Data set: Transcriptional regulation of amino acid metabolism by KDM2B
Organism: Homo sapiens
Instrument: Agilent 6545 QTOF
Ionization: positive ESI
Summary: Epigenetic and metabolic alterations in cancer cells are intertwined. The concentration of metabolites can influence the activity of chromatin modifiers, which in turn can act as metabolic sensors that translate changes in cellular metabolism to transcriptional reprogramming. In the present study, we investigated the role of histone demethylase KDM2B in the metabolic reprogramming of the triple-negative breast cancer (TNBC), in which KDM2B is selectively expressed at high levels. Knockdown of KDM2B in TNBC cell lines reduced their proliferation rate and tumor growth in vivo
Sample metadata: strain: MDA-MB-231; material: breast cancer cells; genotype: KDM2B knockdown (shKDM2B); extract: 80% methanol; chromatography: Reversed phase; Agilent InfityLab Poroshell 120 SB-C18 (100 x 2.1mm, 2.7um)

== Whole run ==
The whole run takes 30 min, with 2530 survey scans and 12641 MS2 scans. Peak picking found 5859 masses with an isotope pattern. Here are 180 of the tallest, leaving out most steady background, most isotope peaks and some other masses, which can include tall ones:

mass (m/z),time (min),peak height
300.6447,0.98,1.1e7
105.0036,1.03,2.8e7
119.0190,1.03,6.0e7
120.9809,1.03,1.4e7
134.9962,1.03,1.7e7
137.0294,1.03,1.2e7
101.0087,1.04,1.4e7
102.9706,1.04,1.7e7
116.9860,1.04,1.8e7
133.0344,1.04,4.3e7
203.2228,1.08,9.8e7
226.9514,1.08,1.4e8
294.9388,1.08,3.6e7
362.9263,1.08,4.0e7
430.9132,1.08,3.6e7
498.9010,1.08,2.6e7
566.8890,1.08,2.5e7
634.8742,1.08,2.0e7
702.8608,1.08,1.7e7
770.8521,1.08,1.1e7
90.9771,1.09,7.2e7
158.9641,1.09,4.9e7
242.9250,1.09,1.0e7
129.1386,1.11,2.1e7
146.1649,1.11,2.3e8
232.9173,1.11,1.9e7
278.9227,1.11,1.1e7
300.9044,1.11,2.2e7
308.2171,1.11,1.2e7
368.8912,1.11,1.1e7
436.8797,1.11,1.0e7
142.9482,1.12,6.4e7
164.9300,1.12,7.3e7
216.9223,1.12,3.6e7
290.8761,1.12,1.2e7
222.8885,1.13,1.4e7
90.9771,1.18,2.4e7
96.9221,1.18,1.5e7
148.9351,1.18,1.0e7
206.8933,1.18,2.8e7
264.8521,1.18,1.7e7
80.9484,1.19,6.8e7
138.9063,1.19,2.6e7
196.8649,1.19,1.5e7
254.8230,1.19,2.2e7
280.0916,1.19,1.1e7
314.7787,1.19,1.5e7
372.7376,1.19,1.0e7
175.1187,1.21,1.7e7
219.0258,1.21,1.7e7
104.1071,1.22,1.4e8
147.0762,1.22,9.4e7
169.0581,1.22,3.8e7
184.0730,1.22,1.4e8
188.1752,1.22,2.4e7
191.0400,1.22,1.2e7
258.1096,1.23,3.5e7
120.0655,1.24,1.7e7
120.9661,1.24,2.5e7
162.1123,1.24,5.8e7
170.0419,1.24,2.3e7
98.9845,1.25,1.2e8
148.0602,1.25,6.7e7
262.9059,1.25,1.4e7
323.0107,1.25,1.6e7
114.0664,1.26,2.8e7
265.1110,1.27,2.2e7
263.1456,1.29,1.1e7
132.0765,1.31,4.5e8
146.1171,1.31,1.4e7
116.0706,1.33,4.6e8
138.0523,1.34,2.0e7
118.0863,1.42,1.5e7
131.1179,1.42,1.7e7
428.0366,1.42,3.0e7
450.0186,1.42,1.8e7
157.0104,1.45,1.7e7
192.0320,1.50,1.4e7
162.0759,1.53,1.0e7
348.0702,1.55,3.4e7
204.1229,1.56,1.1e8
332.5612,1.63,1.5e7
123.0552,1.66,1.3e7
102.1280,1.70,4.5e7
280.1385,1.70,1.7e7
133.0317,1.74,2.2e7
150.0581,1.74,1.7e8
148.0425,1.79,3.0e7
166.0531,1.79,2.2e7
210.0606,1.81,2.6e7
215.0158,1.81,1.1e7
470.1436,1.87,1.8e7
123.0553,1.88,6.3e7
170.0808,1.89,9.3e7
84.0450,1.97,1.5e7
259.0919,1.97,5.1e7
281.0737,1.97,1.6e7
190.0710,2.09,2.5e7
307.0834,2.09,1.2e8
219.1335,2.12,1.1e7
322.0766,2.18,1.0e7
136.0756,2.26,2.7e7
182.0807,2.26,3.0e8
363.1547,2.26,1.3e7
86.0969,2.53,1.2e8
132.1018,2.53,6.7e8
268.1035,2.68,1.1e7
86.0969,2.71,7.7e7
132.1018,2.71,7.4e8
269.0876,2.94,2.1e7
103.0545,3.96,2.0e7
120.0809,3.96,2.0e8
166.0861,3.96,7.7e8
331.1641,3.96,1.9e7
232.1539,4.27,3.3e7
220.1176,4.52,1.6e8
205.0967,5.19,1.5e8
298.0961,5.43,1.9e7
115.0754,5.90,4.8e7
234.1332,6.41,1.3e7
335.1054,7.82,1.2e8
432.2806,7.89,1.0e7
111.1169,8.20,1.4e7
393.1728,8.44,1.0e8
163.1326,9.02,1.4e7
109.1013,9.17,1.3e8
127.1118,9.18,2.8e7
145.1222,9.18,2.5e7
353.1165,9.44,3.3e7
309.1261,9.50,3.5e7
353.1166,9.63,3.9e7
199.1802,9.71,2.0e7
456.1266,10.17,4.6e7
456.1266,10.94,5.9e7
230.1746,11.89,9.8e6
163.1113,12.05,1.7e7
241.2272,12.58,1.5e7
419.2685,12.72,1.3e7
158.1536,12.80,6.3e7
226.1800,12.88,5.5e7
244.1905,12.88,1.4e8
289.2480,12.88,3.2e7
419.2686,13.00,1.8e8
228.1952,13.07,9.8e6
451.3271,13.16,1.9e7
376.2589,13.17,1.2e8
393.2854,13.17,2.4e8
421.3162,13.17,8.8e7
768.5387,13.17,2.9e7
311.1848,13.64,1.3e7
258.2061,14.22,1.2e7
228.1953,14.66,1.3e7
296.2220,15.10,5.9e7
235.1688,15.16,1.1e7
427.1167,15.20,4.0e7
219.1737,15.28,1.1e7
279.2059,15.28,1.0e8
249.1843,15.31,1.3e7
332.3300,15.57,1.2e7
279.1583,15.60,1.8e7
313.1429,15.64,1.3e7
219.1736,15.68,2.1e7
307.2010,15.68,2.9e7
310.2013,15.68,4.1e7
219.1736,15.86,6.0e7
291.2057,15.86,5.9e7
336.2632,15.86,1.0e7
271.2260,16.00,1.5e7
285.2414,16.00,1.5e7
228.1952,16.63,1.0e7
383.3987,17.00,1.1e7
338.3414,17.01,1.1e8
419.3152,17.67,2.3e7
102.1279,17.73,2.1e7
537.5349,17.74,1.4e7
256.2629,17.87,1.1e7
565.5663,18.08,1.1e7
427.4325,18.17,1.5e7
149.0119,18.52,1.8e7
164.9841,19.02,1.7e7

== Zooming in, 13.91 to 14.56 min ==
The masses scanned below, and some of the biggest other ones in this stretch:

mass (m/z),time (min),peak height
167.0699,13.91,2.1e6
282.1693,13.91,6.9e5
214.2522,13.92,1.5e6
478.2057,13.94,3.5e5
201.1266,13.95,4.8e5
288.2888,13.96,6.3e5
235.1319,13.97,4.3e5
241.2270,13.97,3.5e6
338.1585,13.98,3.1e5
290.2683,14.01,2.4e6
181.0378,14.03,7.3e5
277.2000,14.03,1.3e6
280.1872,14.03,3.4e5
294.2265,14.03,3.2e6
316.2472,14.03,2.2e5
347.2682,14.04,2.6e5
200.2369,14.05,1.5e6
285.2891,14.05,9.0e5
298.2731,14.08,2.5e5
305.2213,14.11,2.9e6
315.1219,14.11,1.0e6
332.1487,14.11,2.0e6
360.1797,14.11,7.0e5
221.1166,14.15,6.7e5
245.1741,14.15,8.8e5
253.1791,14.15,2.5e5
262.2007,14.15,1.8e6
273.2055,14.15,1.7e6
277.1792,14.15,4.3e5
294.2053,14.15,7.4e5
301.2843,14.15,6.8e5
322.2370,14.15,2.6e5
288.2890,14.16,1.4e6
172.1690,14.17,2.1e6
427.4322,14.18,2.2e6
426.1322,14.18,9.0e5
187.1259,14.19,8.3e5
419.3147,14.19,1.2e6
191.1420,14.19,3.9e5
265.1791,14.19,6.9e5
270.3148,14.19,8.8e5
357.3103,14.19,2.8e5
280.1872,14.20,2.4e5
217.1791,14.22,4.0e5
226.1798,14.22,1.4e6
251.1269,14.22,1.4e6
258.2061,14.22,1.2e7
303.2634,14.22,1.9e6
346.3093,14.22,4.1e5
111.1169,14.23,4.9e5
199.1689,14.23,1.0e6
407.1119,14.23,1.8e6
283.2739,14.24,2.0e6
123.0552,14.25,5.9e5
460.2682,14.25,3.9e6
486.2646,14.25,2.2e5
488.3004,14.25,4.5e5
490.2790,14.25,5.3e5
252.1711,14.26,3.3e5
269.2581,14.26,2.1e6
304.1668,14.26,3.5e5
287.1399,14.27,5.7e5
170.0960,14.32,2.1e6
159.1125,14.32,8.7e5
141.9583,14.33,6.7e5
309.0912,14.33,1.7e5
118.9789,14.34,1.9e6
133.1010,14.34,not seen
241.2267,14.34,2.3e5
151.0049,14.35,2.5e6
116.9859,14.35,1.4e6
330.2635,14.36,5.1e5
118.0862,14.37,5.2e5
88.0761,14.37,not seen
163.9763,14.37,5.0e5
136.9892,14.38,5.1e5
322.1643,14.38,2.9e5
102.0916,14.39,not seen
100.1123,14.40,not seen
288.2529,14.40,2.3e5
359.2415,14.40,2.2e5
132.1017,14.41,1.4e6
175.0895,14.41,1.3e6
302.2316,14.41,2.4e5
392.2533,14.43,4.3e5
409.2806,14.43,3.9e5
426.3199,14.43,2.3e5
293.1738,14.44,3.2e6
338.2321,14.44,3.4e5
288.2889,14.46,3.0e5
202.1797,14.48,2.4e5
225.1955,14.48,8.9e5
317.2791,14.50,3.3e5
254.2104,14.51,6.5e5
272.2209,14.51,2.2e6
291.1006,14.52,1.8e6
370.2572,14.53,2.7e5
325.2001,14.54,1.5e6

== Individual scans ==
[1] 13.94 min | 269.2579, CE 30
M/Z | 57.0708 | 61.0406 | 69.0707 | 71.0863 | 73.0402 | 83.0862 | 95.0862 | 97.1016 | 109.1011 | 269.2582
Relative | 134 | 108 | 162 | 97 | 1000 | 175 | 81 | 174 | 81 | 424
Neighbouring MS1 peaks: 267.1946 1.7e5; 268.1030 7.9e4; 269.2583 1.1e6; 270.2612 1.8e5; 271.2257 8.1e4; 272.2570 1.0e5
Ion C16H33N2O+, likely [M+H]+ of C16H32N2O; structure open.
Peak formulas, by exact mass:
57.0708 C4H9+
69.0707 C5H9+
71.0863 C5H11+
73.0402 C2H5N2O+
83.0862 C6H11+
95.0862 C7H11+
97.1016 C7H13+
109.1011 C8H13+
269.2582 C16H33N2O+ (precursor)

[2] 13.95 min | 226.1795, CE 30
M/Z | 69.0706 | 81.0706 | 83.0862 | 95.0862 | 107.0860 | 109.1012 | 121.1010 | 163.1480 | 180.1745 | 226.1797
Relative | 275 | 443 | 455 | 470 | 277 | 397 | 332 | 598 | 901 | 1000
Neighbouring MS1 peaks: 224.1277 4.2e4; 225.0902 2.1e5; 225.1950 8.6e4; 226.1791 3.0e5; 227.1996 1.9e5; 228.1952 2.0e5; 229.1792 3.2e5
Composition C13H24NO2+; not identified further.
Peak formulas, by exact mass:
69.0706 C5H9+
81.0706 C6H9+
83.0862 C6H11+
95.0862 C7H11+
107.0860 C8H11+
109.1012 C8H13+
121.1010 C9H13+
163.1480 C12H19+ loss of CH5NO2
180.1745 C12H22N+ loss of CH2O2
226.1797 C13H24NO2+ (precursor)
Ranked candidates:
0.09 13-amino-13-oxotridecanoic acid, NC(=O)CCCCCCCCCCCC(=O)O as [M+H-H2O]+ (in silico)
0.03 azacyclotetradecane-2,14-dione, O=C1CCCCCCCCCCCC(=O)N1 as [M+H]+
0.03 12-(methylamino)-12-oxododecanoic acid, CNC(=O)CCCCCCCCCCC(=O)O as [M+H-H2O]+
0.85 something else

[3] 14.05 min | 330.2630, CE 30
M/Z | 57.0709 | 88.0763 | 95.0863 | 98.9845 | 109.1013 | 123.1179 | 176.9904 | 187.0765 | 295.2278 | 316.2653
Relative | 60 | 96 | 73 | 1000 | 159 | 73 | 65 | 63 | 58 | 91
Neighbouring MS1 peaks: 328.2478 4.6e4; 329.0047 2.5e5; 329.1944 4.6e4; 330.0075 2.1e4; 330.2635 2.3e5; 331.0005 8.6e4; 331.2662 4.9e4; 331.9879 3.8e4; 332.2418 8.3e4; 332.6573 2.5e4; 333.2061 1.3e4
Ion C18H36NO4+, likely [M+NH4]+ of C18H32O4; structure open. Much of the strong signal is not assigned to this ion.

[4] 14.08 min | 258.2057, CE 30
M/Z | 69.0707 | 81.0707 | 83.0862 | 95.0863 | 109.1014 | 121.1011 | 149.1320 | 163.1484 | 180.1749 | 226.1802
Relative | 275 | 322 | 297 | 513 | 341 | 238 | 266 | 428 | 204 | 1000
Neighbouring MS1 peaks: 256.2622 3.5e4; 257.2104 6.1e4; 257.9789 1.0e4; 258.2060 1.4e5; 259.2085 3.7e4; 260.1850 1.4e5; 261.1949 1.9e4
Composition C14H28NO3+; not identified further.
Peak formulas, by exact mass:
69.0707 C5H9+
81.0707 C6H9+
83.0862 C6H11+
95.0863 C7H11+
109.1014 C8H13+
121.1011 C9H13+
163.1484 C12H19+
180.1749 C12H22N+ loss of C2H6O3
226.1802 C13H24NO2+ loss of CH4O

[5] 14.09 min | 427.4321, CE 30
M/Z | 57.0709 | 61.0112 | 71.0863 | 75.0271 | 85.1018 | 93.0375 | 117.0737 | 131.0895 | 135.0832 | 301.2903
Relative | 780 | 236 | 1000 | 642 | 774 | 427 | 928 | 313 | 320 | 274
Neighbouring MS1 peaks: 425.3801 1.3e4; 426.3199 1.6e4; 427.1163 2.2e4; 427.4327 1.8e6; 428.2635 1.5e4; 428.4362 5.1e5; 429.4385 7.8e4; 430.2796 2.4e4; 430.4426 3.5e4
By mass alone: 85.1018 C6H13+, 71.0863 C5H11+.

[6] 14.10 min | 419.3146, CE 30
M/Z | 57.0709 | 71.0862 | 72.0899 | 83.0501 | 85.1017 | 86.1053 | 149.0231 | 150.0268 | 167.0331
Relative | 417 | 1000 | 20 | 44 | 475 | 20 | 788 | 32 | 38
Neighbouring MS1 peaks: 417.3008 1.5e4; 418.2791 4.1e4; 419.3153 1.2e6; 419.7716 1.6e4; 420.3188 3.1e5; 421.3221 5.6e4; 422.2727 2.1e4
By mass alone: 85.1017 C6H13+, 71.0862 C5H11+.

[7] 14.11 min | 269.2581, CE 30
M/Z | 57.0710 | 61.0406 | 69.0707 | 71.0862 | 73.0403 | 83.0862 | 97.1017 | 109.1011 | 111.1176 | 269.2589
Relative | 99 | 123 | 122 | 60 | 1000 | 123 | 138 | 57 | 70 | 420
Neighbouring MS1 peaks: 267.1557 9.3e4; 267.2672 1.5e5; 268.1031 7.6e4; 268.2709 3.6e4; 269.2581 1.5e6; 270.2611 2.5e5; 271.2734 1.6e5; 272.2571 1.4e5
Ion C16H33N2O+, likely [M+H]+ of C16H32N2O; structure open.
Peak formulas, by exact mass:
57.0710 C4H9+
69.0707 C5H9+
71.0862 C5H11+
73.0403 C2H5N2O+
83.0862 C6H11+
97.1017 C7H13+
109.1011 C8H13+
111.1176 C8H15+
269.2589 C16H33N2O+ (precursor)

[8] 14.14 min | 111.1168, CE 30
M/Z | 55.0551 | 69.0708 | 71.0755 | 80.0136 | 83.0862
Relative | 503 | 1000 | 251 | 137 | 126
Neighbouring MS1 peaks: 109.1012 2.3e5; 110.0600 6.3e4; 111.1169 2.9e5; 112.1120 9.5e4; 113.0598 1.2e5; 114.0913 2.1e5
Composition C8H15+; not identified further.
Peak formulas, by exact mass:
55.0551 C4H7+ loss of C4H8
69.0708 C5H9+ loss of C3H6
83.0862 C6H11+ loss of C2H4

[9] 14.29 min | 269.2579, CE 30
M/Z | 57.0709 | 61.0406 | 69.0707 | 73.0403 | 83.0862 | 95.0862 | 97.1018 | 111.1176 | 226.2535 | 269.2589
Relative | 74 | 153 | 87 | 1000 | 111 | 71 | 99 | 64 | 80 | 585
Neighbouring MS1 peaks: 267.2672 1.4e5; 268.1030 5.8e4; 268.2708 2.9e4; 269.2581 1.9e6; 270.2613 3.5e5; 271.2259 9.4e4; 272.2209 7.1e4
Ion C16H33N2O+, likely [M+H]+ of C16H32N2O; structure open.
Peak formulas, by exact mass:
57.0709 C4H9+
69.0707 C5H9+
73.0403 C2H5N2O+
83.0862 C6H11+
95.0862 C7H11+
97.1018 C7H13+
111.1176 C8H15+
226.2535 C15H32N+ loss of HNCO
269.2589 C16H33N2O+ (precursor)

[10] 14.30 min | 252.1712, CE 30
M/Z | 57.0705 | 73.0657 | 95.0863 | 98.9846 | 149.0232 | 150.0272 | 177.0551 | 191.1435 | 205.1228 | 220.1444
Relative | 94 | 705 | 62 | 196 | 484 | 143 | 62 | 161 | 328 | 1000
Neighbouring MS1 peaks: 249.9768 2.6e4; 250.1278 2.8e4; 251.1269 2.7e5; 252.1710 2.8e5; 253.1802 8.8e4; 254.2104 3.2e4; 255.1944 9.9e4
By mass alone: 95.0863 C7H11+, 57.0705 C4H9+.

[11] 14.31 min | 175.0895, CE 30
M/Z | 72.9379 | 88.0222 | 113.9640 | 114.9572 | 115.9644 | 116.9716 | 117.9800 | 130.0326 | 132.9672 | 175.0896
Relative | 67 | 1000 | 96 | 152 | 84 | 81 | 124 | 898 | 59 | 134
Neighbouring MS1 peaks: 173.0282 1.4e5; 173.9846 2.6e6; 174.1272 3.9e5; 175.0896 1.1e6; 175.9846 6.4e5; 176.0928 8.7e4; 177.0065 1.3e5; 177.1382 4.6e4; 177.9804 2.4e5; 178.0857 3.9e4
Ion C7H15N2OS+, likely [M+H]+ of C7H14N2OS; structure open.
Peak formulas, by exact mass:
88.0222 C3H6NS+ loss of C4H9NO
130.0326 C5H8NOS+ loss of C2H7N
175.0896 C7H15N2OS+ (precursor)
Ranked candidates for C7H14N2OS [M+H]+:
0.36 N,N-dimethylmorpholine-4-carbothioamide, CN(C)C(=S)N1CCOCC1
0.64 something else

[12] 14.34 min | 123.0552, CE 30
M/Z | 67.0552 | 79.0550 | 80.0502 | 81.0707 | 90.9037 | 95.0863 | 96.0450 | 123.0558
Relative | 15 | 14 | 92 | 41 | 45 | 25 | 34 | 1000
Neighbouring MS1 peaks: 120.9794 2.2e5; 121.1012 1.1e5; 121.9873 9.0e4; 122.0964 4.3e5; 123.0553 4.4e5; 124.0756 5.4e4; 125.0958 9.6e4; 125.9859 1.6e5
Likely Nicotinamide, NC(=O)c1cccnc1 (C6H6N2O, [M+H]+). Class: Pyridines and derivatives.
Peak formulas, by exact mass:
67.0552 C5H7+ loss of CN2O
80.0502 C5H6N+ loss of HNCO
96.0450 C5H6NO+ loss of HCN
123.0558 C6H7N2O+ (precursor)
Ranked candidates for C6H6N2O [M+H]+:
0.88 Nicotinamide, NC(=O)c1cccnc1
0.06 Isonicotinamide, NC(=O)c1ccncc1
0.06 something else

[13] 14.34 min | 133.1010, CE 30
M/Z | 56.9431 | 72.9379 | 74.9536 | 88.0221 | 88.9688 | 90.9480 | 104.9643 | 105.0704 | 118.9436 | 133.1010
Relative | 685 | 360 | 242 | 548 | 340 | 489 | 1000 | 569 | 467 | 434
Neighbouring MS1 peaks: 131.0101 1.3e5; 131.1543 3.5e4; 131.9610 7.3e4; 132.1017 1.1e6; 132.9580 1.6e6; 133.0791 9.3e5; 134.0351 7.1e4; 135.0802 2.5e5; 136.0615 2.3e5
Neutral losses: C2H4 to 105.0704. By mass alone: 105.0704 C8H9+.

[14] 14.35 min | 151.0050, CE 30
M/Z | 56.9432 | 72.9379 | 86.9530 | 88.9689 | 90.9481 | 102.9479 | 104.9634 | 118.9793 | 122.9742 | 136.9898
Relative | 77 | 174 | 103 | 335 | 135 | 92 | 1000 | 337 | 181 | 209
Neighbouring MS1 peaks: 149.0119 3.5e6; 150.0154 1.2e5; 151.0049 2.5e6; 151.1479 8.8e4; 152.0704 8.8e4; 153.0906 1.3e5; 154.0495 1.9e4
Likely inorganic or metal-containing ion.

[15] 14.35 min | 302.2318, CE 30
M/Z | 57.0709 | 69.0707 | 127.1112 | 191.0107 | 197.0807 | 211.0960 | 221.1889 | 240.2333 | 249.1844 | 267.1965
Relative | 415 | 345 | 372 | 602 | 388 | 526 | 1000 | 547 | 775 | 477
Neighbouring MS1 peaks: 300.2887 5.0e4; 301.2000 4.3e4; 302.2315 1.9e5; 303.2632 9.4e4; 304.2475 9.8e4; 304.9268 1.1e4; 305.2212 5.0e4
Composition C16H32NO4+; not identified further. A better scan would help confirm this.
Peak formulas, by exact mass:
57.0709 C4H9+
69.0707 C5H9+
240.2333 C15H30NO+ loss of CH2O3
267.1965 C16H27O3+ loss of H2O + NH3

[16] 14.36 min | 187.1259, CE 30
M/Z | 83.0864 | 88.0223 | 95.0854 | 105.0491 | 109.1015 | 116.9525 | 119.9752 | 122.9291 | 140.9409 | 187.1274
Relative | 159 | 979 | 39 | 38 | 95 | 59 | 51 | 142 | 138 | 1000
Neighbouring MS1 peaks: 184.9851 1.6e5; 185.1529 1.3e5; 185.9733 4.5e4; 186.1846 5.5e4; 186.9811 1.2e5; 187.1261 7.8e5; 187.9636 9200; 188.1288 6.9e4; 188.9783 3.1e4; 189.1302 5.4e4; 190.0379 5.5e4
[M+H]+ of C9H18N2S; best candidate, uncertain: 3-cyclohexyl-1,1-dimethylthiourea, CN(C)C(=S)NC1CCCCC1.
Peak formulas, by exact mass:
83.0864 C6H11+
88.0223 C3H6NS+ loss of C6H13N
95.0854 C7H11+ loss of C2H8N2S
109.1015 C8H13+ loss of CH6N2S
187.1274 C9H19N2S+ (precursor)
Ranked candidates for C9H18N2S [M+H]+:
0.61 3-cyclohexyl-1,1-dimethylthiourea, CN(C)C(=S)NC1CCCCC1
0.39 something else

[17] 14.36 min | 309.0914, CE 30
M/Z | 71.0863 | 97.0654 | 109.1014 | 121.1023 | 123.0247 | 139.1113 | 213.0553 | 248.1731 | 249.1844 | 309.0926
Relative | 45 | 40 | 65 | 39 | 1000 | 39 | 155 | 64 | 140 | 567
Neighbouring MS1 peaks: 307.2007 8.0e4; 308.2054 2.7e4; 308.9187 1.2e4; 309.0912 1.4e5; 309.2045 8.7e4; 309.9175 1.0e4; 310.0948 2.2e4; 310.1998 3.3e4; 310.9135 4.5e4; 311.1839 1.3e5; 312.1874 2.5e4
Ion C19H14FO3+, likely [M+H]+ of C19H13FO3; structure open.
Peak formulas, by exact mass:
123.0247 C7H4FO+
213.0553 C13H9O3+ loss of C6H5F
309.0926 C19H14FO3+ (precursor)
Ranked candidates for C19H13FO3 [M+H]+:
0.13 (4-fluorophenyl)-[4-(4-hydroxyphenoxy)phenyl]methanone, O=C(c1ccc(F)cc1)c1ccc(Oc2ccc(O)cc2)cc1
0.87 something else

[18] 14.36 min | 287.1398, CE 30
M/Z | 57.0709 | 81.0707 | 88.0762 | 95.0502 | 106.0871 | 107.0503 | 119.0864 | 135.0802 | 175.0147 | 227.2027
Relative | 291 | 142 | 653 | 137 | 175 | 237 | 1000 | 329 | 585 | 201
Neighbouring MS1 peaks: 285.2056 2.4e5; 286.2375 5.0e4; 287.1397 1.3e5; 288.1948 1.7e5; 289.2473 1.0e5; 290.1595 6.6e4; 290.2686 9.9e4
Ion C14H24O4P+, likely [M+H]+ of C14H23O4P; structure open. A better scan would help confirm this.
Peak formulas, by exact mass:
57.0709 C4H9+
81.0707 C6H9+
95.0502 C6H7O+
107.0503 C7H7O+
119.0864 C9H11+
135.0802 C9H11O+

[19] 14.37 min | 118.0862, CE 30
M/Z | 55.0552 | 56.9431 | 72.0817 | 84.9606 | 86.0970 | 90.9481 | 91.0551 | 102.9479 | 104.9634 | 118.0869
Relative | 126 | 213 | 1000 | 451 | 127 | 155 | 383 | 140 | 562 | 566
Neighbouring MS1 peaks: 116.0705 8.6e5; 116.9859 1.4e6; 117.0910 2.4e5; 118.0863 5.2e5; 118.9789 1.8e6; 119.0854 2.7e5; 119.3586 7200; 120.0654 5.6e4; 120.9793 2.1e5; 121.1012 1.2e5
Composition C5H12NO2+; not identified further.

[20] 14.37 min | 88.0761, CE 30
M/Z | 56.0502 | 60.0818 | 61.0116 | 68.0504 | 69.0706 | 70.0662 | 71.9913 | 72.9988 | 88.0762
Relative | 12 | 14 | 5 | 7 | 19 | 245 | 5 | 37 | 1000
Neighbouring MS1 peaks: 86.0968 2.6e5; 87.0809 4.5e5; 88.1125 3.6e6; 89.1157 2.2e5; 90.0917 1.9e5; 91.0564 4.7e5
Neutral losses: H2O to 70.0662.

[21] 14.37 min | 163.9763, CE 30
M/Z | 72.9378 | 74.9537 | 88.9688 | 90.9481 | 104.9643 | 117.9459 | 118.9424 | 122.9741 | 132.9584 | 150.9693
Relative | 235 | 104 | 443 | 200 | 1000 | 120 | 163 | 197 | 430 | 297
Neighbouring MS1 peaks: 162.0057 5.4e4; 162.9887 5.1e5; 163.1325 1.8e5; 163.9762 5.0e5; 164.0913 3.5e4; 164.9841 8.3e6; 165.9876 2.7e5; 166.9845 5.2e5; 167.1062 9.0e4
Likely inorganic or metal-containing ion.

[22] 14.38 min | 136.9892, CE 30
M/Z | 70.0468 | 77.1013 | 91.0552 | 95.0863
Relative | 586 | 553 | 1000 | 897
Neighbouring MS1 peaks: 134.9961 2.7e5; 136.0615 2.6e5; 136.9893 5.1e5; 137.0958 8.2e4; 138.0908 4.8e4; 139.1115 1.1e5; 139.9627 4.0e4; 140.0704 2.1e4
Likely iron adduct ion: FeC2H9O3+. A better scan would help confirm this.

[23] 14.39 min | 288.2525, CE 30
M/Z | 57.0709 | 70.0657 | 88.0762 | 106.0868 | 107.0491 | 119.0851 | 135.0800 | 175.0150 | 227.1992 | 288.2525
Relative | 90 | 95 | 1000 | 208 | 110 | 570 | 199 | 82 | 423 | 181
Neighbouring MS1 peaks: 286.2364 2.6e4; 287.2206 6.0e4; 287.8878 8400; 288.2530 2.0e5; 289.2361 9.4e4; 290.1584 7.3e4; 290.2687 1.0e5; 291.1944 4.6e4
Likely Lauryl diethanolamide, CCCCCCCCCCCC(=O)N(CCO)CCO or a close isomer (C16H33NO3, [M+H]+).
Peak formulas, by exact mass:
57.0709 C4H9+
70.0657 C4H8N+
88.0762 C4H10NO+
106.0868 C4H12NO2+
107.0491 C7H7O+
119.0851 C9H11+
135.0800 C9H11O+
288.2525 C16H34NO3+ (precursor)
Ranked candidates:
0.46 Lauryl diethanolamide, CCCCCCCCCCCC(=O)N(CCO)CCO as [M+H]+
0.13 2-ethenoxyethyl dodecanoate, C=COCCOC(=O)CCCCCCCCCCC as [M+NH4]+
0.41 something else

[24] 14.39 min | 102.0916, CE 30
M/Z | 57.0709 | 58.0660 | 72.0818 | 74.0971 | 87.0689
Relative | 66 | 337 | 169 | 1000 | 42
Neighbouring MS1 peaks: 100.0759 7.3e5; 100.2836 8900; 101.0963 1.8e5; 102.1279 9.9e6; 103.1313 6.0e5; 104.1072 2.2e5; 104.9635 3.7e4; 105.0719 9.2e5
Composition C5H12NO+; not identified further.
Peak formulas, by exact mass:
57.0709 C4H9+ loss of CH3NO
58.0660 C3H8N+ loss of C2H4O
72.0818 C4H10N+ loss of CH2O
74.0971 C4H12N+ loss of CO

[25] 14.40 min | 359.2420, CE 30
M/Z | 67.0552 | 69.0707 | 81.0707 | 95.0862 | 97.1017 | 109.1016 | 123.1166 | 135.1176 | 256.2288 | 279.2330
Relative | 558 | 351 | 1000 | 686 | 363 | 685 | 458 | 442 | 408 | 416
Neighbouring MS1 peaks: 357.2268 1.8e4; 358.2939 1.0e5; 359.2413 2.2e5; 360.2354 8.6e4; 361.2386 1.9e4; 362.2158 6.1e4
Ion C19H35O6+, likely [M+H]+ of C19H34O6; structure open.
Peak formulas, by exact mass:
67.0552 C5H7+
69.0707 C5H9+
81.0707 C6H9+
95.0862 C7H11+
97.1017 C7H13+
109.1016 C8H13+
123.1166 C9H15+
135.1176 C10H15+
279.2330 C18H31O2+ loss of CH4O4

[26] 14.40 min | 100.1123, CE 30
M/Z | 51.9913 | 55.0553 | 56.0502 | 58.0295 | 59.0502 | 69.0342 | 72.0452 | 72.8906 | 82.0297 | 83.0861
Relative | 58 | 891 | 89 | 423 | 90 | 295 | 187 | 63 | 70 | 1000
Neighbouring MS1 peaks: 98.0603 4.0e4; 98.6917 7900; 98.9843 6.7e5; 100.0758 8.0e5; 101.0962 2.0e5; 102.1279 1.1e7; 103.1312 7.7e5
Composition C6H14N+; not identified further.
Peak formulas, by exact mass:
55.0553 C4H7+ loss of C2H7N
56.0502 C3H6N+ loss of C3H8
83.0861 C6H11+ loss of NH3

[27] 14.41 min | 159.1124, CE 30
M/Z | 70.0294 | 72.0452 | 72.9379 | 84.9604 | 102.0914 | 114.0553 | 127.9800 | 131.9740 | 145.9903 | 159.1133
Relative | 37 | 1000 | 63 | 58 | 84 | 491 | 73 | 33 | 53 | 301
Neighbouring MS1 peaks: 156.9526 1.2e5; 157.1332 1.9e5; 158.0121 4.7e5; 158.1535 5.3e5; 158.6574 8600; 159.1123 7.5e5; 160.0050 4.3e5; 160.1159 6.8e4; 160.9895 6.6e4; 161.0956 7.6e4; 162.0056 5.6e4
[M+H]+ of C7H14N2O2; best candidate, uncertain: N,N-dimethylmorpholine-4-carboxamide, CN(C)C(=O)N1CCOCC1.
Peak formulas, by exact mass:
72.0452 C3H6NO+ loss of C4H9NO
102.0914 C5H12NO+ loss of C2H3NO
114.0553 C5H8NO2+ loss of C2H7N
159.1133 C7H15N2O2+ (precursor)
Ranked candidates for C7H14N2O2 [M+H]+:
0.55 N,N-dimethylmorpholine-4-carboxamide, CN(C)C(=O)N1CCOCC1
0.45 something else

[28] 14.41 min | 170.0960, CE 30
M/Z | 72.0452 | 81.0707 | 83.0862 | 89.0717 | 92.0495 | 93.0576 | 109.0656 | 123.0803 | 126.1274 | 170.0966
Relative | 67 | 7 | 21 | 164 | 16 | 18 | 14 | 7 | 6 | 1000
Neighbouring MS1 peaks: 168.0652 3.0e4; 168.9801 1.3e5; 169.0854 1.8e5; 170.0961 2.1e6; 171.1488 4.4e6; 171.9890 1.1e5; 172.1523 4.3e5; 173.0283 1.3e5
Composition C12H12N+; not identified further.

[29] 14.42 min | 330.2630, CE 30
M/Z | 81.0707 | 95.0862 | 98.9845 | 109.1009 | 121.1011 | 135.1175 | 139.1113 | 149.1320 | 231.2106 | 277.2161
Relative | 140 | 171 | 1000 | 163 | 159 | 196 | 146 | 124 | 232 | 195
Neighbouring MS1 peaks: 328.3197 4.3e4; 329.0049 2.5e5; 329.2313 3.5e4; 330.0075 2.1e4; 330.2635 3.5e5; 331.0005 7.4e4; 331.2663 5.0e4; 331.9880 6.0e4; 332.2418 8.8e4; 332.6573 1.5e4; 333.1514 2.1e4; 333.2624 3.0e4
Ion C18H36NO4+, likely [M+NH4]+ of C18H32O4; structure open.

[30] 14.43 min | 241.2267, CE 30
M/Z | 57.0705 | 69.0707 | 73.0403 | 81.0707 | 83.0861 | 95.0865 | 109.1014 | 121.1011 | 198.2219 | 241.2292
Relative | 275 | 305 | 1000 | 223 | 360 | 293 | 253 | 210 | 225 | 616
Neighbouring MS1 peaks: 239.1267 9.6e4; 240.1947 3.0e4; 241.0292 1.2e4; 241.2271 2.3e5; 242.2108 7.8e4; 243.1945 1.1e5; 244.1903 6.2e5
Tentative composition C14H29N2O+.
Peak formulas, by exact mass:
57.0705 C4H9+
69.0707 C5H9+
73.0403 C2H5N2O+
81.0707 C6H9+
83.0861 C6H11+
95.0865 C7H11+
109.1014 C8H13+
121.1011 C9H13+
198.2219 C13H28N+ loss of HNCO
241.2292 C14H29N2O+ (precursor)

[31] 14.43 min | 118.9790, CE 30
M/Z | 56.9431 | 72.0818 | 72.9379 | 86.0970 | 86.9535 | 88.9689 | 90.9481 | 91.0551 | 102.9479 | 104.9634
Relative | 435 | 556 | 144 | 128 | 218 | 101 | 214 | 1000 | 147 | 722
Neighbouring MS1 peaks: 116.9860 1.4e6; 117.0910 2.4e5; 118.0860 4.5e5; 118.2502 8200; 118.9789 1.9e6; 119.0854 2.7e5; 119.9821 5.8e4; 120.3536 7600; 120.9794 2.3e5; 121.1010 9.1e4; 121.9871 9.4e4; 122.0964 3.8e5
Likely inorganic or metal-containing ion. A better scan would help confirm this.

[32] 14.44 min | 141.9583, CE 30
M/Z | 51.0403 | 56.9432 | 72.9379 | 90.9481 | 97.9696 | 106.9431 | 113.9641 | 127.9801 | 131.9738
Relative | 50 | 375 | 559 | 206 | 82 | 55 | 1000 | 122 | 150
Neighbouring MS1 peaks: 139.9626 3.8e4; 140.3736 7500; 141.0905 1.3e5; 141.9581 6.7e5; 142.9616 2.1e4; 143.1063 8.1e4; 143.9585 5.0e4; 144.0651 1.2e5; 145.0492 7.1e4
Likely inorganic or metal-containing ion.

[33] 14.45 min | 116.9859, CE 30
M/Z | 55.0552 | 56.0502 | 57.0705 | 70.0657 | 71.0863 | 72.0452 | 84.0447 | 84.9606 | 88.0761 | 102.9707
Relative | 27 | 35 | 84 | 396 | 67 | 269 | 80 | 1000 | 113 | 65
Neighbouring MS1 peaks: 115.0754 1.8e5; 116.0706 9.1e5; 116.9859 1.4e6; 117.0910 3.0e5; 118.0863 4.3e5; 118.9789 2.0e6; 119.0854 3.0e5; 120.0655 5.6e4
Neutral losses: CH4O to 84.9606.

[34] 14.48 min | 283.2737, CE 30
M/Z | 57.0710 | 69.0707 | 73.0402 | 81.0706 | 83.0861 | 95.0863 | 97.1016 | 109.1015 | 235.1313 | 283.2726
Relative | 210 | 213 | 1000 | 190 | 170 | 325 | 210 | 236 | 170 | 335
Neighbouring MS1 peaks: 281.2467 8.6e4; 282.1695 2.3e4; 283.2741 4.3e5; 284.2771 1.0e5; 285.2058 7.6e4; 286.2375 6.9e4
Ion C17H35N2O+, likely [M+H]+ of C17H34N2O; structure open.
Peak formulas, by exact mass:
57.0710 C4H9+
69.0707 C5H9+
73.0402 C2H5N2O+
81.0706 C6H9+
83.0861 C6H11+
95.0863 C7H11+
97.1016 C7H13+
109.1015 C8H13+
283.2726 C17H35N2O+ (precursor)
Ranked candidates for C17H34N2O [M+H]+:
0.46 [(Z)-hexadec-7-enyl]urea, CCCCCCCCC=CCCCCCCNC(N)=O
0.54 something else

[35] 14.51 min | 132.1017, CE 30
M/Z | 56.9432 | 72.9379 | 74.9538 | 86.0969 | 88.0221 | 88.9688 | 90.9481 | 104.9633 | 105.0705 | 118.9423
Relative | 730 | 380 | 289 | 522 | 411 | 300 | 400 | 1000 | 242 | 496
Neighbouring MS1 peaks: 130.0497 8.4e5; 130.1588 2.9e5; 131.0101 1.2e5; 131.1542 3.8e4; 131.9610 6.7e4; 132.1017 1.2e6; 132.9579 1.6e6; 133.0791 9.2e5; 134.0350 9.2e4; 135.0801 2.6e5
Composition C6H14NO2+; not identified further. Much of the strong signal is not assigned to this ion.

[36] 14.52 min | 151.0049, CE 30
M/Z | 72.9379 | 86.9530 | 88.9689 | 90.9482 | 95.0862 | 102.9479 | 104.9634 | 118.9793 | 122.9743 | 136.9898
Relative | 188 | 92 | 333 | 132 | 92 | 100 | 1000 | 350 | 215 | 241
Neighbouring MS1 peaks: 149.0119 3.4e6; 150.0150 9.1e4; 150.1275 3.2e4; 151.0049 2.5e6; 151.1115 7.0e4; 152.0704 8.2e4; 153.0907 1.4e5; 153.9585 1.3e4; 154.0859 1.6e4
Likely inorganic or metal-containing ion.

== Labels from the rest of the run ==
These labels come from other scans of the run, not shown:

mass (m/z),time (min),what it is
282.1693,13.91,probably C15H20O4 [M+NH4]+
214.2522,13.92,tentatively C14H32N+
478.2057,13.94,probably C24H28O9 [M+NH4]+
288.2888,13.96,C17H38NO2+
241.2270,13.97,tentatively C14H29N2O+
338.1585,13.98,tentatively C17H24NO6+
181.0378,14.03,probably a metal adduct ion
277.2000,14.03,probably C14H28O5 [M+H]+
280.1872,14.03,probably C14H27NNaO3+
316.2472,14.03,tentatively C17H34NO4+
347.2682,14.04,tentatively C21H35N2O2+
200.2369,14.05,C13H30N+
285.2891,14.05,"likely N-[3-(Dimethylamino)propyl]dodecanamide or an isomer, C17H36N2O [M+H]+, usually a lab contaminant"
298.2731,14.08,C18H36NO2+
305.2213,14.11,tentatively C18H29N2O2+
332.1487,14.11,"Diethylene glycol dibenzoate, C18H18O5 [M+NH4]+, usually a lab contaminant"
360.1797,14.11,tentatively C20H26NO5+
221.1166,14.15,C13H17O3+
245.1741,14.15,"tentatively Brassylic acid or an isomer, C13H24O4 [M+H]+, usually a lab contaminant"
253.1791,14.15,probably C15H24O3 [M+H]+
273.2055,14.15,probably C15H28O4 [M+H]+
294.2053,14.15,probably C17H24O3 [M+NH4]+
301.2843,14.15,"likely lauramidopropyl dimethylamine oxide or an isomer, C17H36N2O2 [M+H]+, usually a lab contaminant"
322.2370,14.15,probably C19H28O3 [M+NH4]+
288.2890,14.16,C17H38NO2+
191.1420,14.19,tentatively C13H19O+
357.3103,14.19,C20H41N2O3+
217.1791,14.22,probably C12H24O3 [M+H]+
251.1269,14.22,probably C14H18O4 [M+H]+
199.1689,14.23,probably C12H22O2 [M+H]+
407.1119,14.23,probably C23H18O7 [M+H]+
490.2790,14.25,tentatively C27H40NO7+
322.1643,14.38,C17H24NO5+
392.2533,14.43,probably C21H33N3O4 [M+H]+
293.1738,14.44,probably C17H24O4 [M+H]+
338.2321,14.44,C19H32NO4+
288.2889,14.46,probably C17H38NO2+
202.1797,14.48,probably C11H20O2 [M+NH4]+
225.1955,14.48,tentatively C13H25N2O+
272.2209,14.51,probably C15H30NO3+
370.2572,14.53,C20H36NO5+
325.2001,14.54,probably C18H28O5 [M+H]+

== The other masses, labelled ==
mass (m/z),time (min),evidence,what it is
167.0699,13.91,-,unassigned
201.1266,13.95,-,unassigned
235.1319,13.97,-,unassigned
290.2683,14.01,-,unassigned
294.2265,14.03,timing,probably [M+NH4]+ of the molecule that gives 277.2000 (C14H28O5)
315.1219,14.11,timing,"probably [M+H]+ of the molecule that gives 332.1487 (Diethylene glycol dibenzoate), usually a lab contaminant"
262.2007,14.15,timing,"probably [M+NH4]+ of the molecule that gives 245.1741 (tentatively Brassylic acid or an isomer), usually a lab contaminant"
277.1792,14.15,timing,probably [M+H]+ of the molecule that gives 294.2053 (C17H24O3)
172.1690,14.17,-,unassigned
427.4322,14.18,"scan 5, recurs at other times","unassigned (perhaps background, or a peak's tail)"
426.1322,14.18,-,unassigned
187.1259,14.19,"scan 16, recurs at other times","tentatively 3-cyclohexyl-1,1-dimethylthiourea, C9H18N2S [M+H]+ (perhaps background, or a peak's tail)"
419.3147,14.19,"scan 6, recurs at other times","unassigned (perhaps background, or a peak's tail)"
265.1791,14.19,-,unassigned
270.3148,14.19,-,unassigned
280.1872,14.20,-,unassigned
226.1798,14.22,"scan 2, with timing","C13H24NO2+, probably an in-source fragment of the molecule that gives 258.2061 (C14H28NO3+)"
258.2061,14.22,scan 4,C14H28NO3+
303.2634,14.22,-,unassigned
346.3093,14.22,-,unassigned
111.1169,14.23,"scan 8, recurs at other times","C8H15+ (perhaps background, or a peak's tail)"
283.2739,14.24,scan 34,probably C17H34N2O [M+H]+
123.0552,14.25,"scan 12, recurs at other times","likely Nicotinamide, C6H6N2O [M+H]+ (perhaps background, or a peak's tail)"
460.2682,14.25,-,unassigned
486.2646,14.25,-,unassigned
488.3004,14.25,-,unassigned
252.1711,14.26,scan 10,unassigned
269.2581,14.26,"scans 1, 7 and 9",probably C16H32N2O [M+H]+
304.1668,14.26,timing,probably [M+NH4]+ of the molecule that gives 287.1399 (C14H23O4P)
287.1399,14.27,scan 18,probably C14H23O4P [M+H]+
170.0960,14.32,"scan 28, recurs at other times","probably C12H12N+ (perhaps background, or a peak's tail)"
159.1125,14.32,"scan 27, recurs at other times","tentatively N,N-dimethylmorpholine-4-carboxamide, C7H14N2O2 [M+H]+ (perhaps background, or a peak's tail)"
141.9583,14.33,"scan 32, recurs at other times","probably an inorganic or metal-containing ion (perhaps background, or a peak's tail)"
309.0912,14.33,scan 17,probably C19H13FO3 [M+H]+
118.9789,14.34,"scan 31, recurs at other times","probably an inorganic or metal-containing ion (perhaps background, or a peak's tail)"
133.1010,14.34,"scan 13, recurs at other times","unassigned (perhaps background, or a peak's tail)"
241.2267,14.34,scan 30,tentatively C14H29N2O+
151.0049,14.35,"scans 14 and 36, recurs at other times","probably an inorganic or metal-containing ion (perhaps background, or a peak's tail)"
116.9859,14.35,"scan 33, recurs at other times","unassigned (perhaps background, or a peak's tail)"
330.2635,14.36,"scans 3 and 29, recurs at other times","probably C18H32O4 [M+NH4]+ (the spectrum may be mixed) (perhaps background, or a peak's tail)"
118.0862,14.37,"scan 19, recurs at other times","probably C5H12NO2+ (perhaps background, or a peak's tail)"
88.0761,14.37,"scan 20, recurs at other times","unassigned (perhaps background, or a peak's tail)"
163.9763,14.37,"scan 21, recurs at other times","probably an inorganic or metal-containing ion (perhaps background, or a peak's tail)"
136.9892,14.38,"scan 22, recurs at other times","probably an iron adduct ion (perhaps background, or a peak's tail)"
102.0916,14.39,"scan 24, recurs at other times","C5H12NO+ (not in the survey scan, so doubtful) (perhaps background, or a peak's tail)"
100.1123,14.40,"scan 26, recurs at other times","C6H14N+ (not in the survey scan, so doubtful) (perhaps background, or a peak's tail)"
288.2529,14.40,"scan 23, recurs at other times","likely Lauryl diethanolamide or an isomer, C16H33NO3 [M+H]+, usually a lab contaminant (perhaps background, or a peak's tail)"
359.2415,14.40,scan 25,probably C19H34O6 [M+H]+
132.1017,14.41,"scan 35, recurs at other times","probably C6H14NO2+ (the spectrum may be mixed) (perhaps background, or a peak's tail)"
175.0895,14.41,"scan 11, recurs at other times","probably C7H14N2OS [M+H]+ (perhaps background, or a peak's tail)"
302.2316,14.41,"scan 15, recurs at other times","probably C16H32NO4+ (perhaps background, or a peak's tail)"
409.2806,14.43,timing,probably [M+NH4]+ of the molecule that gives 392.2533 (C21H33N3O4)
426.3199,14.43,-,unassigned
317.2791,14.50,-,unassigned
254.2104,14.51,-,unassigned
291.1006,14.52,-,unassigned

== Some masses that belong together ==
- At 14.03 min, 2 masses probably come from one molecule, C14H28O5: 277.2000 [M+H]+ and 294.2265 [M+NH4]+.
- At 14.11 min, 2 masses probably come from one molecule, Diethylene glycol dibenzoate (C18H18O5), usually a lab contaminant: 332.1487 [M+NH4]+ and 315.1219 [M+H]+.
- At 14.15 min, 2 masses probably come from one molecule, tentatively Brassylic acid or an isomer (C13H24O4), usually a lab contaminant: 245.1741 [M+H]+ and 262.2007 [M+NH4]+.
- At 14.15 min, 2 masses probably come from one molecule, C17H24O3: 294.2053 [M+NH4]+ and 277.1792 [M+H]+.
- At 14.27 min, 2 masses probably come from one molecule, C14H23O4P: 287.1399 [M+H]+ and 304.1668 [M+NH4]+.
- At 14.43 min, 2 masses probably come from one molecule, C21H33N3O4: 392.2533 [M+H]+ and 409.2806 [M+NH4]+.